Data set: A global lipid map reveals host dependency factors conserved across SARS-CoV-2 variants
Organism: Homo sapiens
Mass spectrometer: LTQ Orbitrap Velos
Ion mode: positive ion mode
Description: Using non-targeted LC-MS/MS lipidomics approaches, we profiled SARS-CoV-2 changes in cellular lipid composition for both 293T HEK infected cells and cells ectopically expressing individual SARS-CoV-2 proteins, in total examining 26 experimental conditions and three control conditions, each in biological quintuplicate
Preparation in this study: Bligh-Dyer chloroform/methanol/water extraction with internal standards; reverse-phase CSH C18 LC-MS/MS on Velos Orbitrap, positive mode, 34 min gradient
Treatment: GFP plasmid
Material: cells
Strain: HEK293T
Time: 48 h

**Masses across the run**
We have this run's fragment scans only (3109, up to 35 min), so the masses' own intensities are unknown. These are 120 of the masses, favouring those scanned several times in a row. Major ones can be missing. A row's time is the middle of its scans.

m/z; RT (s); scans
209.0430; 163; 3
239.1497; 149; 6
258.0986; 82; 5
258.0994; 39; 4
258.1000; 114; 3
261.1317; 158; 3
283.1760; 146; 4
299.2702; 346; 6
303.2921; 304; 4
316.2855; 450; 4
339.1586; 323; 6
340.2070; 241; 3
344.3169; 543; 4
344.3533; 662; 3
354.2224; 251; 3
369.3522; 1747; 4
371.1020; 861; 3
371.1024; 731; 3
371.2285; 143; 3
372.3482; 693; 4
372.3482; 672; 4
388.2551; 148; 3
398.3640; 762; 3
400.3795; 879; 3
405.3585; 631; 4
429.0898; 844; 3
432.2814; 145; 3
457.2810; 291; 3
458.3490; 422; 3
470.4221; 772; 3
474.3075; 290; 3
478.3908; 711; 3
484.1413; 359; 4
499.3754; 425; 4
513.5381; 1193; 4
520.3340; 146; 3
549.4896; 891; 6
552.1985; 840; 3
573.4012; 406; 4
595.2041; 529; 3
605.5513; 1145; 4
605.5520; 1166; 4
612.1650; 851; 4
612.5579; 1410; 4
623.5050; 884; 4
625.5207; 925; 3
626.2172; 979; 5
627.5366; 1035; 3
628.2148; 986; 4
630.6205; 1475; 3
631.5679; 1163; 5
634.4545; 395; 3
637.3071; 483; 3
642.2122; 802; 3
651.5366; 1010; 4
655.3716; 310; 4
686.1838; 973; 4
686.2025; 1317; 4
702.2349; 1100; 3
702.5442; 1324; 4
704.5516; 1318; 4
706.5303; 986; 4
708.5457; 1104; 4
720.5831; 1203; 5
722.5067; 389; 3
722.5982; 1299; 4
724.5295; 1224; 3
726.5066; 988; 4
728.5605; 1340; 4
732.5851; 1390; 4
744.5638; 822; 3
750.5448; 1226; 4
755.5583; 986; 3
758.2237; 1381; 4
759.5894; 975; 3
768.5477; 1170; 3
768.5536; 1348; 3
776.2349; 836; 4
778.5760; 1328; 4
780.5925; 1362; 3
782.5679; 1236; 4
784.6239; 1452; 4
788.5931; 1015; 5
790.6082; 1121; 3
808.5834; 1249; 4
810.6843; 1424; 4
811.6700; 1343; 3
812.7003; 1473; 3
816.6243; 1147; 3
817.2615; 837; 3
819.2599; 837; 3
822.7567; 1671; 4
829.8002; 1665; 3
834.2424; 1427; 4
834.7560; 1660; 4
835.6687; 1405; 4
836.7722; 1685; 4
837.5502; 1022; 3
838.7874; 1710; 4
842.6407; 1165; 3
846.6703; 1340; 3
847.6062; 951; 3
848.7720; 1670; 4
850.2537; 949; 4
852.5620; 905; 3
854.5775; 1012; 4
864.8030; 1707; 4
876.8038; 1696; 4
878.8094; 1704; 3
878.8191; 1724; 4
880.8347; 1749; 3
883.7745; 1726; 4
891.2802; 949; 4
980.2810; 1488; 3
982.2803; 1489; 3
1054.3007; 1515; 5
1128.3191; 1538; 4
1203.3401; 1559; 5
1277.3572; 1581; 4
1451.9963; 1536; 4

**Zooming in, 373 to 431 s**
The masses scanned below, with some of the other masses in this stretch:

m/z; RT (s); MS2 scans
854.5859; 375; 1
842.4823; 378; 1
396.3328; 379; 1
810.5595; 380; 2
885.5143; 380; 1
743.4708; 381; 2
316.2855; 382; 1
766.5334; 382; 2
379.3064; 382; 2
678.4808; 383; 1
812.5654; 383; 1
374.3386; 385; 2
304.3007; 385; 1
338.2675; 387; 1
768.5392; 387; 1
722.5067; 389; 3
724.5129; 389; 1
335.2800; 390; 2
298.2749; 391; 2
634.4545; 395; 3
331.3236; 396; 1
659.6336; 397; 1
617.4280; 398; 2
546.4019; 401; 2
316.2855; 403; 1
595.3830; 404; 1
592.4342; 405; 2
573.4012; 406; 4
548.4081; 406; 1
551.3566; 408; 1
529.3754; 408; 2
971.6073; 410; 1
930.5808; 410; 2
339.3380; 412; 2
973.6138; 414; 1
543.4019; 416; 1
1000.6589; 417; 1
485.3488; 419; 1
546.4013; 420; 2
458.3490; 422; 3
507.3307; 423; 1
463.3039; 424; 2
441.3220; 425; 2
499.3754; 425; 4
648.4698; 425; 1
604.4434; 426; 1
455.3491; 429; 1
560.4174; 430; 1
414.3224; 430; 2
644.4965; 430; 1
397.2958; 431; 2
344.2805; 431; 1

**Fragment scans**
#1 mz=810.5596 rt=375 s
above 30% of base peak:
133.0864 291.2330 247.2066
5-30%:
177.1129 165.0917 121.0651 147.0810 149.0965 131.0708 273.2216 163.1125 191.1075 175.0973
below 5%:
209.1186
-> Tentatively CCCCCCCCCc1ccc(OCCOCCOCCOCCOCCOCCOCCOCCOCCOCCOCCOCCOCCO)cc1 or a related isomer (C41H76O14, [M+NH4]+). Confidence 0.53.
Assigned peaks:
121.0651: C8H9O+
131.0708: C6H11O3+
133.0864: C6H13O3+
147.0810: C10H11O+
149.0965: C10H13O+
163.1125: C11H15O+
165.0917: C10H13O2+
175.0973: C8H15O4+
177.1129: C8H17O4+
191.1075: C12H15O2+
209.1186: C12H17O3+
247.2066: C17H27O+
273.2216: C19H29O+
291.2330: C19H31O2+
Possible structures for C41H76O14 [M+NH4]+ (probability):
CCCCCCCCCc1ccc(OCCOCCOCCOCCOCCOCCOCCOCCOCCOCCOCCOCCOCCO)cc1, p=0.38
CCC(C)CCC(CC)c1ccc(OCCOCCOCCOCCOCCOCCOCCOCCOCCOCCOCCOCCOCCO)cc1, p=0.06
CCCCCCC(C)(C)c1ccc(OCCOCCOCCOCCOCCOCCOCCOCCOCCOCCOCCOCCOCCO)cc1, p=0.05
CCCCCC(C)(CC)c1ccc(OCCOCCOCCOCCOCCOCCOCCOCCOCCOCCOCCOCCOCCO)cc1, p=0.04
none of these, p=0.47

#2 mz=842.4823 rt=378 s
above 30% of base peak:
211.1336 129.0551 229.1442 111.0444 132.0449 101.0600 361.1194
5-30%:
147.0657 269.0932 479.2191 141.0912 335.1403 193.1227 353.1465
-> Small ions: 147.0657 C6H11O4+, 141.0912 C8H13O2+, 129.0551 C6H9O3+, 111.0444 C6H7O2+, 101.0600 C5H9O2+.

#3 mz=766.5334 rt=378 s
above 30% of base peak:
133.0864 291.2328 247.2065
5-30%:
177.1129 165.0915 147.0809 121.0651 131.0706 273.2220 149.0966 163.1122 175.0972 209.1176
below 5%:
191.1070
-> Tentatively CCCCCCCCCc1ccc(OCCOCCOCCOCCOCCOCCOCCOCCOCCOCCOCCOCCO)cc1 or a related isomer (C39H72O13, [M+NH4]+). Confidence 0.53.
Assigned peaks:
121.0651: C8H9O+
131.0706: C6H11O3+
133.0864: C6H13O3+
147.0809: C10H11O+
149.0966: C10H13O+
163.1122: C11H15O+
165.0915: C10H13O2+
175.0972: C8H15O4+
177.1129: C8H17O4+
191.1070: C12H15O2+
209.1176: C12H17O3+
247.2065: C17H27O+
273.2220: C19H29O+
291.2328: C19H31O2+
Possible structures for C39H72O13 [M+NH4]+ (probability):
CCCCCCCCCc1ccc(OCCOCCOCCOCCOCCOCCOCCOCCOCCOCCOCCOCCO)cc1, p=0.36
CCC(C)CCC(CC)c1ccc(OCCOCCOCCOCCOCCOCCOCCOCCOCCOCCOCCOCCO)cc1, p=0.04
CCCCCCC(C)(C)c1ccc(OCCOCCOCCOCCOCCOCCOCCOCCOCCOCCOCCOCCO)cc1, p=0.03
none of these, p=0.57

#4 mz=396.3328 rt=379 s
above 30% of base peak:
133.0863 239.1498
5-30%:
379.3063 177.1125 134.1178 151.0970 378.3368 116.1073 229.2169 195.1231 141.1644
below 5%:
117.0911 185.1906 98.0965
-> Ion C20H46NO6+, likely [M+NH4]+ of C20H42O6; structure open. Confidence 0.97. Class: Organooxygen compounds.
Assigned peaks:
117.0911: C6H13O2+
133.0863: C6H13O3+
141.1644: C10H21+
151.0970: C6H15O4+
177.1125: C8H17O4+
185.1906: C12H25O+
195.1231: C8H19O5+
239.1498: C10H23O6+ (C10H23N lost)
379.3063: C20H43O6+ (NH3 lost)
Possible structures for C20H42O6 [M+NH4]+ (probability):
2-[2-[2-[2-(2-decoxyethoxy)ethoxy]ethoxy]ethoxy]ethanol, CCCCCCCCCCOCCOCCOCCOCCOCCO, p=0.46
CCCCCC(C)CCCOCCOCCOCCOCCOCCO, p=0.05
CCCCCCC(C)CCOCCOCCOCCOCCOCCO, p=0.05
CC(C)CCCCCCCOCCOCCOCCOCCOCCO, p=0.04
CCCCCCCC(C)COCCOCCOCCOCCOCCO, p=0.03
none of these, p=0.37

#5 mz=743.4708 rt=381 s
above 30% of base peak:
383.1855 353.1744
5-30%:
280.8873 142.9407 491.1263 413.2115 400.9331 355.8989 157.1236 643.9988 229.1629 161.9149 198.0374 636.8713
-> Ion formula probably C38H67N2O12+. Another ion of the same compound would help confirm this.

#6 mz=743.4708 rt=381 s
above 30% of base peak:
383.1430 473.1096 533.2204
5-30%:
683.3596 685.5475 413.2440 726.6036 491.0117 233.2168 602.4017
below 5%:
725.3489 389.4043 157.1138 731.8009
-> Ion formula probably C38H67N2O12+. Another ion of the same compound would help confirm this. Much of the strong signal is not assigned to this ion.

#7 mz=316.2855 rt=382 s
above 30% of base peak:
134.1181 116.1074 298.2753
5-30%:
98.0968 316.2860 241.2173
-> Likely N,N-bis(2-hydroxypropyl)dodecanamide, CCCCCCCCCCCC(=O)N(CC(C)O)CC(C)O or a close isomer (C18H37NO3, [M+H]+). Confidence 0.76.
Assigned peaks:
98.0968: C6H12N+
116.1074: C6H14NO+
134.1181: C6H16NO2+ (C12H22O lost)
241.2173: C15H29O2+ (C3H9NO lost)
298.2753: C18H36NO2+ (H2O lost)
316.2860: C18H38NO3+ precursor

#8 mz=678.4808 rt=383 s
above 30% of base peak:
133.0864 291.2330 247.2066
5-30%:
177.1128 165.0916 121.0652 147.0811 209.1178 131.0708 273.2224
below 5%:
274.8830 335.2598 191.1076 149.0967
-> Tentatively CCCCCCCCCc1ccc(OCCOCCOCCOCCOCCOCCOCCOCCOCCOCCO)cc1 or a related isomer (C35H64O11, [M+NH4]+). Confidence 0.53.
Assigned peaks:
121.0652: C8H9O+
131.0708: C6H11O3+
133.0864: C6H13O3+
147.0811: C10H11O+
149.0967: C10H13O+
165.0916: C10H13O2+
177.1128: C8H17O4+
191.1076: C12H15O2+
209.1178: C12H17O3+
247.2066: C17H27O+
273.2224: C19H29O+
291.2330: C19H31O2+
335.2598: C21H35O3+
Possible structures for C35H64O11 [M+NH4]+ (probability):
CCCCCCCCCc1ccc(OCCOCCOCCOCCOCCOCCOCCOCCOCCOCCO)cc1, p=0.34
CC(C)CC(C)CC(C)c1ccc(OCCOCCOCCOCCOCCOCCOCCOCCOCCOCCO)cc1, p=0.06
CCC(C)CCC(CC)c1ccc(OCCOCCOCCOCCOCCOCCOCCOCCOCCOCCO)cc1, p=0.06
CCCCCCC(C)(C)c1ccc(OCCOCCOCCOCCOCCOCCOCCOCCOCCOCCO)cc1, p=0.04
CC(C)CCCCCCc1ccc(OCCOCCOCCOCCOCCOCCOCCOCCOCCOCCO)cc1, p=0.03
none of these, p=0.47

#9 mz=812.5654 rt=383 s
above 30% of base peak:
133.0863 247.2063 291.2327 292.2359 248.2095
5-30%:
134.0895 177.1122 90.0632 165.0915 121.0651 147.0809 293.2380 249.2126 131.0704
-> Tentatively CCCCCCCCCc1ccc(OCCOCCOCCOCCOCCOCCOCCOCCOCCOCCOCCOCCOCCO)cc1 or a related isomer (C41H76O14, [M+NH4]+). The selected precursor is its M+2 isotope peak. Confidence 0.51.

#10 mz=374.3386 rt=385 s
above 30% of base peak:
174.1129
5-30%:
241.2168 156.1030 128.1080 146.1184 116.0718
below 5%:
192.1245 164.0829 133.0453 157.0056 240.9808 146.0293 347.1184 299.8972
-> Small ions: 174.1129 C8H16NO3+, 146.1184 C7H16NO2+. Candidate ion formulas, none certain: C20H44N3O3+, score 0.12.

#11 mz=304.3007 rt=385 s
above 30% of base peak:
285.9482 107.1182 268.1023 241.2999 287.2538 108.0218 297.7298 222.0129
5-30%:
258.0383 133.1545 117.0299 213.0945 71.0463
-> Ion formula probably C21H38N+. A better scan would help confirm this. Much of the strong signal is not assigned to this ion.

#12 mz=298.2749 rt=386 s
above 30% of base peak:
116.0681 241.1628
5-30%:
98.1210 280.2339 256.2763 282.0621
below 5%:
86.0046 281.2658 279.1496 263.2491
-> Ion formula C18H36NO2+; adduct and structure open. Much of the strong signal is not assigned to this ion.

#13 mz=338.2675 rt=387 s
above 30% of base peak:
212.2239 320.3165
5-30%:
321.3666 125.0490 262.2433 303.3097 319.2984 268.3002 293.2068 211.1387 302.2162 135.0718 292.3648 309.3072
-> Ion formula C18H37NNaO3+; adduct and structure open. Another ion of the same compound would help confirm this. Much of the strong signal is not assigned to this ion.

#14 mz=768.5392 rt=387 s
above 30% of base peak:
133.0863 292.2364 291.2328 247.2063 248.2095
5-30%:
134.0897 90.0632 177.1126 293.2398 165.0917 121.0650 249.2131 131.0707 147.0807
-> Tentatively CCCCCCCCCc1ccc(OCCOCCOCCOCCOCCOCCOCCOCCOCCOCCOCCOCCO)cc1 or a related isomer (C39H72O13, [M+NH4]+). The selected precursor is its M+2 isotope peak. Confidence 0.51.

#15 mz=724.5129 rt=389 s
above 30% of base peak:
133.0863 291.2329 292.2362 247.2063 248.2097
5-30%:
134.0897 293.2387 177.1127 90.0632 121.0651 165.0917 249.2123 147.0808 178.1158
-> Tentatively CCCCCCCCCc1ccc(OCCOCCOCCOCCOCCOCCOCCOCCOCCOCCOCCO)cc1 or a related isomer (C37H68O12, [M+NH4]+). The selected precursor is its M+2 isotope peak. Confidence 0.50.

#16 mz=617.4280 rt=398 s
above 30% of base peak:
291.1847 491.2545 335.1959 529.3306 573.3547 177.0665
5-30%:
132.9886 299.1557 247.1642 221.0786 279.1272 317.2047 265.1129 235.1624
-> Ion formula C33H61O10+; adduct and structure open. A better scan would help confirm this. Much of the strong signal is not assigned to this ion.

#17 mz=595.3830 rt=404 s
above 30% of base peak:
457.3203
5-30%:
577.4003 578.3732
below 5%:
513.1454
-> Ion formula C31H56NaO9+; adduct and structure open. Another ion of the same compound would help confirm this.

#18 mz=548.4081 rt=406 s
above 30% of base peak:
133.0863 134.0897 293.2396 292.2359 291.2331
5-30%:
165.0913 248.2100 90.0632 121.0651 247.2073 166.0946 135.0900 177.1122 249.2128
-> Ion formula probably C29H56NO8+. The selected precursor is its M+2 isotope peak.

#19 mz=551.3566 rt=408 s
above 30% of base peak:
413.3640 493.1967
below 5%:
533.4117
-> Ion C29H52NaO8+, likely [M+Na]+ of C29H52O8; structure open. Another ion of the same compound would help confirm this. Confidence 0.88.
Assigned peaks:
413.3640: C25H49O4+ (C4H3NaO4 lost)

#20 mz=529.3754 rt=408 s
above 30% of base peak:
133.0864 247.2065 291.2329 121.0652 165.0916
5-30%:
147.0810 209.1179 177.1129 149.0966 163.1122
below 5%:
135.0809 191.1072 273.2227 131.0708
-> Comes out with scan 19, and the two masses fit one molecule, C29H52O8, as [M+Na]+ there and [M+H]+ here. Tentatively CCCCCCCCCc1ccc(OCCOCCOCCOCCOCCOCCOCCO)cc1 or a related isomer (C29H52O8, [M+H]+). Confidence 0.51.
Assigned peaks:
121.0652: C8H9O+
147.0810: C10H11O+
149.0966: C10H13O+
163.1122: C11H15O+
165.0916: C10H13O2+
209.1179: C12H17O3+
247.2065: C17H27O+
291.2329: C19H31O2+
Possible structures for C29H52O8 [M+H]+ (probability):
CCCCCCCCCc1ccc(OCCOCCOCCOCCOCCOCCOCCO)cc1, p=0.38
CCCCCCC(C)(C)c1ccc(OCCOCCOCCOCCOCCOCCOCCO)cc1, p=0.07
CCCCCCCCCc1ccccc1OCCOCCOCCOCCOCCOCCOCCO, p=0.05
none of these, p=0.50

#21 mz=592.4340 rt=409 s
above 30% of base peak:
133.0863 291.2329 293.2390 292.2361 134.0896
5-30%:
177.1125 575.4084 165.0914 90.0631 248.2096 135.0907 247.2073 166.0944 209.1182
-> Losses from the precursor: NH3 to 575.4084. Small ions: 133.0863 C6H13O3+.

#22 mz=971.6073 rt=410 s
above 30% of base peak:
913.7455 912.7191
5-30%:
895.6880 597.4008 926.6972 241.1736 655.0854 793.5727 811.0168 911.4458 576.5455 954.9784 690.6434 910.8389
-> Ion formula probably C50H87N2O16+. Another ion of the same compound would help confirm this. Much of the strong signal is not assigned to this ion.

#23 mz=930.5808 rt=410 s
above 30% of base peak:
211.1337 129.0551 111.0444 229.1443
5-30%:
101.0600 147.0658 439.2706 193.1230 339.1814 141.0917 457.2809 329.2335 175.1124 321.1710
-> Ion C48H84NO16+, likely [M+NH4]+ of C48H80O16; structure open. Confidence 0.75.
Assigned peaks:
101.0600: C5H9O2+
111.0444: C6H7O2+
129.0551: C6H9O3+
141.0917: C8H13O2+
147.0658: C6H11O4+
175.1124: C12H15O+
193.1230: C12H17O2+
211.1337: C12H19O3+
229.1443: C12H21O4+
321.1710: C18H25O5+
329.2335: C18H33O5+
339.1814: C18H27O6+
439.2706: C24H39O7+
457.2809: C24H41O8+

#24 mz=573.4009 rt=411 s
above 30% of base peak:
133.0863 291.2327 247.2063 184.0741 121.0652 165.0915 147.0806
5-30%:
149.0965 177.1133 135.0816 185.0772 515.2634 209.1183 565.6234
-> Candidate ion formulas, none certain: C31H57O9+, score 0.80. Top candidate: [M+H]+ of C31H56O9. Assuming C31H57O9+: fragments: 291.2327 C19H31O2+, 247.2063 C17H27O+, 209.1183 C12H17O3+, 165.0915 C10H13O2+, 149.0965 C10H13O+, 147.0806 C10H11O+, 135.0816 C9H11O+, 121.0652 C8H9O+.

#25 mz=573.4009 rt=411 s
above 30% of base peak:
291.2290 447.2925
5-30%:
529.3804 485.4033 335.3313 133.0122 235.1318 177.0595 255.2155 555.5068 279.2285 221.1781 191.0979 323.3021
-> Ion formula probably C31H57O9+. A better scan would help confirm this.

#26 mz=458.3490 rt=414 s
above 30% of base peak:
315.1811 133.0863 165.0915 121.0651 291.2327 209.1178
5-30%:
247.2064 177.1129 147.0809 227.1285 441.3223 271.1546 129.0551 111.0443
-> Ion C25H48NO6+, likely [M+NH4]+ of C25H44O6; structure open. Confidence 1.00. Class: Benzene and substituted derivatives.
Assigned peaks:
111.0443: C6H7O2+
121.0651: C8H9O+
129.0551: C6H9O3+
147.0809: C10H11O+
165.0915: C10H13O2+
209.1178: C12H17O3+
227.1285: C12H19O4+
247.2064: C17H27O+
271.1546: C14H23O5+ (C11H25NO lost)
315.1811: C16H27O6+ (C9H21N lost)
441.3223: C25H45O6+ (NH3 lost)
Possible structures for C25H44O6 [M+NH4]+ (probability):
CCCCCCC(C)(C)c1ccc(OCCOCCOCCOCCOCCO)cc1, p=0.43
CCCCCCCCCc1ccc(OCCOCCOCCOCCOCCO)cc1, p=0.11
CCCCCC(C)(CC)c1ccc(OCCOCCOCCOCCOCCO)cc1, p=0.04
CCC(C)CCC(CC)c1ccc(OCCOCCOCCOCCOCCO)cc1, p=0.04
none of these, p=0.38

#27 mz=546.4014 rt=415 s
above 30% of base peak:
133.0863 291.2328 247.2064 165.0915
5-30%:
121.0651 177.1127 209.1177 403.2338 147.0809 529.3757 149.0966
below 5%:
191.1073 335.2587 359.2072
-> Tentatively CCCCCCCCCc1ccc(OCCOCCOCCOCCOCCOCCOCCO)cc1 or a related isomer (C29H52O8, [M+NH4]+). Confidence 0.51.
Assigned peaks:
121.0651: C8H9O+
147.0809: C10H11O+
149.0966: C10H13O+
165.0915: C10H13O2+
191.1073: C12H15O2+
209.1177: C12H17O3+
247.2064: C17H27O+
291.2328: C19H31O2+
359.2072: C18H31O7+ (C11H25NO lost)
403.2338: C20H35O8+ (C9H21N lost)
529.3757: C29H53O8+ (NH3 lost)
Possible structures for C29H52O8 [M+NH4]+ (probability):
CCCCCCCCCc1ccc(OCCOCCOCCOCCOCCOCCOCCO)cc1, p=0.21
CCCCCCC(C)(C)c1ccc(OCCOCCOCCOCCOCCOCCOCCO)cc1, p=0.17
none of these, p=0.62

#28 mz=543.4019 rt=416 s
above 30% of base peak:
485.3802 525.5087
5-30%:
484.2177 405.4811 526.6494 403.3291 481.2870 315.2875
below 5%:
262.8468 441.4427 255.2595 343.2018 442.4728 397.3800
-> Ion formula probably C29H55N2O7+. Another ion of the same compound would help confirm this.

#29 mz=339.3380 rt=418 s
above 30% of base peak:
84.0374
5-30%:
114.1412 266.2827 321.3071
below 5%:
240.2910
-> Ion formula probably C21H43N2O+. A better scan would help confirm this. Much of the strong signal is not assigned to this ion.

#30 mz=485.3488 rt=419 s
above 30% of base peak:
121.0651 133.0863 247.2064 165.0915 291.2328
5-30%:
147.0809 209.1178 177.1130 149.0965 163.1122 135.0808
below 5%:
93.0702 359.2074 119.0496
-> Ion C27H49O7+, likely [M+H]+ of C27H48O7; structure open. Confidence 0.98. Class: Phenol ethers.
Assigned peaks:
93.0702: C7H9+
121.0651: C8H9O+
135.0808: C9H11O+
147.0809: C10H11O+
149.0965: C10H13O+
163.1122: C11H15O+
165.0915: C10H13O2+
209.1178: C12H17O3+
247.2064: C17H27O+
291.2328: C19H31O2+ (C8H18O5 lost)
Possible structures for C27H48O7 [M+H]+ (probability):
CCCCCCCCCc1ccc(OCCOCCOCCOCCOCCOCCO)cc1, p=0.44
CCCCCCC(C)(C)c1ccc(OCCOCCOCCOCCOCCOCCO)cc1, p=0.11
CCCCCCCCCc1ccccc1OCCOCCOCCOCCOCCOCCO, p=0.09
CCC(C)CCC(CC)c1ccc(OCCOCCOCCOCCOCCOCCO)cc1, p=0.05
none of these, p=0.31

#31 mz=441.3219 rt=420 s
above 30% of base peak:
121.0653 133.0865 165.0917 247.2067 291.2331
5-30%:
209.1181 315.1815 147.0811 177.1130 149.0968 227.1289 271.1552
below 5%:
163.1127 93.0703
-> Elutes with scan 26, and together they fit one molecule, C25H44O6, as [M+NH4]+ there and [M+H]+ here. Tentatively CCCCCCCCCc1ccc(OCCOCCOCCOCCOCCO)cc1 or a related isomer (C25H44O6, [M+H]+). Confidence 0.52. Class: Phenol ethers.
Assigned peaks:
93.0703: C7H9+
121.0653: C8H9O+
147.0811: C10H11O+
149.0968: C10H13O+
163.1127: C11H15O+
165.0917: C10H13O2+
209.1181: C12H17O3+
227.1289: C12H19O4+
247.2067: C17H27O+ (C8H18O5 lost)
271.1552: C14H23O5+ (C11H22O lost)
291.2331: C19H31O2+ (C6H14O4 lost)
315.1815: C16H27O6+ (C9H18 lost)
Possible structures for C25H44O6 [M+H]+ (probability):
CCCCCCCCCc1ccc(OCCOCCOCCOCCOCCO)cc1, p=0.21
CCCCCCC(C)(C)c1ccc(OCCOCCOCCOCCOCCO)cc1, p=0.09
CCC(C)CCC(CC)c1ccc(OCCOCCOCCOCCOCCO)cc1, p=0.04
none of these, p=0.66

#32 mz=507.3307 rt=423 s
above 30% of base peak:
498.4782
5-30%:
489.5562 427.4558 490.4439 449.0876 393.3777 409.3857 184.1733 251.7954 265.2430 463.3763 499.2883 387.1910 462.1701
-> Elutes with scan 30, and together they fit one molecule, C27H48O7, as [M+H]+ there and [M+Na]+ here. The ion is then C27H48NaO7+.

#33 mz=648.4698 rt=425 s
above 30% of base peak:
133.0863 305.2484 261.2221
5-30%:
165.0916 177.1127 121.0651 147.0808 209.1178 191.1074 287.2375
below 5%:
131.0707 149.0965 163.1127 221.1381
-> Ion C34H66NO10+, likely [M+NH4]+ of C34H62O10; structure open. Confidence 0.96.
Assigned peaks:
121.0651: C8H9O+
131.0707: C6H11O3+
147.0808: C10H11O+
149.0965: C10H13O+
163.1127: C11H15O+
165.0916: C10H13O2+
191.1074: C12H15O2+
209.1178: C12H17O3+
261.2221: C18H29O+
287.2375: C20H31O+
305.2484: C20H33O2+
Possible structures for C34H62O10 [M+NH4]+ (probability):
CCCCCCCCCCc1ccc(OCCOCCOCCOCCOCCOCCOCCOCCOCCO)cc1 (in silico), p=0.15
none of these, p=0.85

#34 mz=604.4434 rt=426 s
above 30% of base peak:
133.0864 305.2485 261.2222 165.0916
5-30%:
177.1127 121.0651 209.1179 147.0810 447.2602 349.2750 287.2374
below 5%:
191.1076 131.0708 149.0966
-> Ion C32H62NO9+, likely [M+NH4]+ of C32H58O9; structure open. Confidence 0.93.
Assigned peaks:
121.0651: C8H9O+
131.0708: C6H11O3+
147.0810: C10H11O+
165.0916: C10H13O2+
191.1076: C12H15O2+
209.1179: C12H17O3+
261.2222: C18H29O+
287.2374: C20H31O+
305.2485: C20H33O2+
447.2602: C22H39O9+ (C10H23N lost)
Possible structures for C32H58O9 [M+NH4]+ (probability):
CCCCCCCCCCc1ccc(OCCOCCOCCOCCOCCOCCOCCOCCO)cc1 (in silico), p=0.07
CCCCCCCC(C)(C)c1ccc(OCCOCCOCCOCCOCCOCCOCCOCCO)cc1 (in silico), p=0.04
none of these, p=0.89

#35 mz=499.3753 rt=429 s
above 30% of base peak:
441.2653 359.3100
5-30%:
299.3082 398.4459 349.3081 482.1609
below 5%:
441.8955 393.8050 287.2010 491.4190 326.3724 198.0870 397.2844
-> Ion formula C27H51N2O6+; adduct and structure open. Another ion of the same compound would help confirm this. Much of the strong signal is not assigned to this ion.

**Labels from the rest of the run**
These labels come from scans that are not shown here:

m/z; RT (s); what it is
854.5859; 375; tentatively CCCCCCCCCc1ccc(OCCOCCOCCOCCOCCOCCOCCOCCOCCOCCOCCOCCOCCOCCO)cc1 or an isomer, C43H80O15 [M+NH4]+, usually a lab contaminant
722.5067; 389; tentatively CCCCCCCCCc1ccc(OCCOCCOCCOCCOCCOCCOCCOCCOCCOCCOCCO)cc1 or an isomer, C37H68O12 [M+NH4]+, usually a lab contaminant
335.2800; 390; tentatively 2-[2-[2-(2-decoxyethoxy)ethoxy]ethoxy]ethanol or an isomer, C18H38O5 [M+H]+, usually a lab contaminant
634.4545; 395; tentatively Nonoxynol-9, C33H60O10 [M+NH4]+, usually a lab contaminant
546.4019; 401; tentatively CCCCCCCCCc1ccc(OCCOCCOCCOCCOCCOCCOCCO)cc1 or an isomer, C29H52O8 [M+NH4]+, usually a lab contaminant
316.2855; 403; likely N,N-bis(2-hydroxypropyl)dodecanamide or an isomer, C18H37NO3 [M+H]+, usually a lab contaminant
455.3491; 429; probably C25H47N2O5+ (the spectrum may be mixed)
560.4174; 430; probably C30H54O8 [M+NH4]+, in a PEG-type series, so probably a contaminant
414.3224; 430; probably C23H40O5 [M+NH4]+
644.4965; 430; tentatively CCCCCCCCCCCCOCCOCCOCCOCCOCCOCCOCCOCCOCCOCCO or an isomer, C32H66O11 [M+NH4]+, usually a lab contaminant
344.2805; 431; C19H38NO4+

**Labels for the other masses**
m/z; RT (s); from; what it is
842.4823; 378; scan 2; unknown
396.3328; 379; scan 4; probably C20H42O6 [M+NH4]+
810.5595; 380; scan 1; tentatively CCCCCCCCCc1ccc(OCCOCCOCCOCCOCCOCCOCCOCCOCCOCCOCCOCCOCCO)cc1 or an isomer, C41H76O14 [M+NH4]+, usually a lab contaminant
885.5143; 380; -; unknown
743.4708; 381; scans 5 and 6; tentatively C38H67N2O12+
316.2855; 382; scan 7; likely N,N-bis(2-hydroxypropyl)dodecanamide or an isomer, C18H37NO3 [M+H]+, usually a lab contaminant
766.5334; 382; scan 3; tentatively CCCCCCCCCc1ccc(OCCOCCOCCOCCOCCOCCOCCOCCOCCOCCOCCOCCO)cc1 or an isomer, C39H72O13 [M+NH4]+, usually a lab contaminant
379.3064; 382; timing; probably [M+H]+ of the molecule that gives 396.3328 (C20H42O6)
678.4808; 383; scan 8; tentatively CCCCCCCCCc1ccc(OCCOCCOCCOCCOCCOCCOCCOCCOCCOCCO)cc1 or an isomer, C35H64O11 [M+NH4]+, usually a lab contaminant
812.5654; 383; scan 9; perhaps an isotope peak of C41H80NO14+
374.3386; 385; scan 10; unknown
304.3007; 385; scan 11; tentatively C21H38N+ (the spectrum may be mixed)
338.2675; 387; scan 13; probably C18H37NNaO3+ (the spectrum may be mixed)
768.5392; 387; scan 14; perhaps an isotope peak of C39H76NO13+
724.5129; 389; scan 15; perhaps an isotope peak of C37H72NO12+
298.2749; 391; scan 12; probably C18H36NO2+ (the spectrum may be mixed)
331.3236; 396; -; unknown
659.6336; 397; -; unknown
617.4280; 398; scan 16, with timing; probably [M+H]+ of the molecule that gives 634.4545 (tentatively Nonoxynol-9), usually a lab contaminant
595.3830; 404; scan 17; probably C31H56NaO9+
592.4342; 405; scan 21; unknown
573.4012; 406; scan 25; tentatively C31H57O9+, in a PEG-type series, so probably a contaminant
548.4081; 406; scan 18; perhaps an isotope peak of C29H56NO8+
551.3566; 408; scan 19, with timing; probably [M+Na]+ of the molecule that gives 529.3754 (tentatively CCCCCCCCCc1ccc(OCCOCCOCCOCCOCCOCCOCCO)cc1 or an isomer), usually a lab contaminant
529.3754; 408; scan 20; tentatively CCCCCCCCCc1ccc(OCCOCCOCCOCCOCCOCCOCCO)cc1 or an isomer, C29H52O8 [M+H]+, usually a lab contaminant
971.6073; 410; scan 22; tentatively C50H87N2O16+ (the spectrum may be mixed)
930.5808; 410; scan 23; probably C48H80O16 [M+NH4]+
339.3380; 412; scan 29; tentatively C21H43N2O+ (the spectrum may be mixed)
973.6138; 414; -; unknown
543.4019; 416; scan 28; tentatively C29H55N2O7+
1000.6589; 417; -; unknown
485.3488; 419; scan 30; probably C27H48O7 [M+H]+, in a PEG-type series, so probably a contaminant
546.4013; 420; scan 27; tentatively CCCCCCCCCc1ccc(OCCOCCOCCOCCOCCOCCOCCO)cc1 or an isomer, C29H52O8 [M+NH4]+, usually a lab contaminant
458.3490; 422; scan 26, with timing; probably [M+NH4]+ of the molecule that gives 441.3220 (tentatively CCCCCCCCCc1ccc(OCCOCCOCCOCCOCCO)cc1 or an isomer), usually a lab contaminant
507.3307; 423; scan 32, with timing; probably [M+Na]+ of the molecule that gives 485.3488 (C27H48O7), in a PEG-type series, so probably a contaminant
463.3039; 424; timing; probably [M+Na]+ of the molecule that gives 441.3220 (tentatively CCCCCCCCCc1ccc(OCCOCCOCCOCCOCCO)cc1 or an isomer), usually a lab contaminant
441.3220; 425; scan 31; tentatively CCCCCCCCCc1ccc(OCCOCCOCCOCCOCCO)cc1 or an isomer, C25H44O6 [M+H]+, usually a lab contaminant
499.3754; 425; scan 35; probably C27H51N2O6+ (the spectrum may be mixed)
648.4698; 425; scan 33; probably C34H62O10 [M+NH4]+, in a PEG-type series, so probably a contaminant
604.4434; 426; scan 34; probably C32H58O9 [M+NH4]+, in a PEG-type series, so probably a contaminant
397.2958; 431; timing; probably [M+H]+ of the molecule that gives 414.3224 (C23H40O5)

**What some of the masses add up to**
- At 379 s, 2 masses probably come from one molecule, C20H42O6: 396.3328 [M+NH4]+ and 379.3064 [M+H]+.
- At 395 s, 2 masses probably come from one molecule, tentatively Nonoxynol-9 (C33H60O10), usually a lab contaminant: 634.4545 [M+NH4]+ and 617.4280 [M+H]+.
- At 408 s, 2 masses probably come from one molecule, tentatively CCCCCCCCCc1ccc(OCCOCCOCCOCCOCCOCCOCCO)cc1 or an isomer (C29H52O8), usually a lab contaminant: 529.3754 [M+H]+ and 551.3566 [M+Na]+.
- At 419 s, 2 masses probably come from one molecule, C27H48O7, in a PEG-type series, so probably a contaminant: 485.3488 [M+H]+ and 507.3307 [M+Na]+.
- At 425 s, 3 masses probably come from one molecule, tentatively CCCCCCCCCc1ccc(OCCOCCOCCOCCOCCO)cc1 or an isomer (C25H44O6), usually a lab contaminant: 441.3220 [M+H]+, 463.3039 [M+Na]+ and 458.3490 [M+NH4]+.
- At 430 s, 2 masses probably come from one molecule, C23H40O5: 414.3224 [M+NH4]+ and 397.2958 [M+H]+.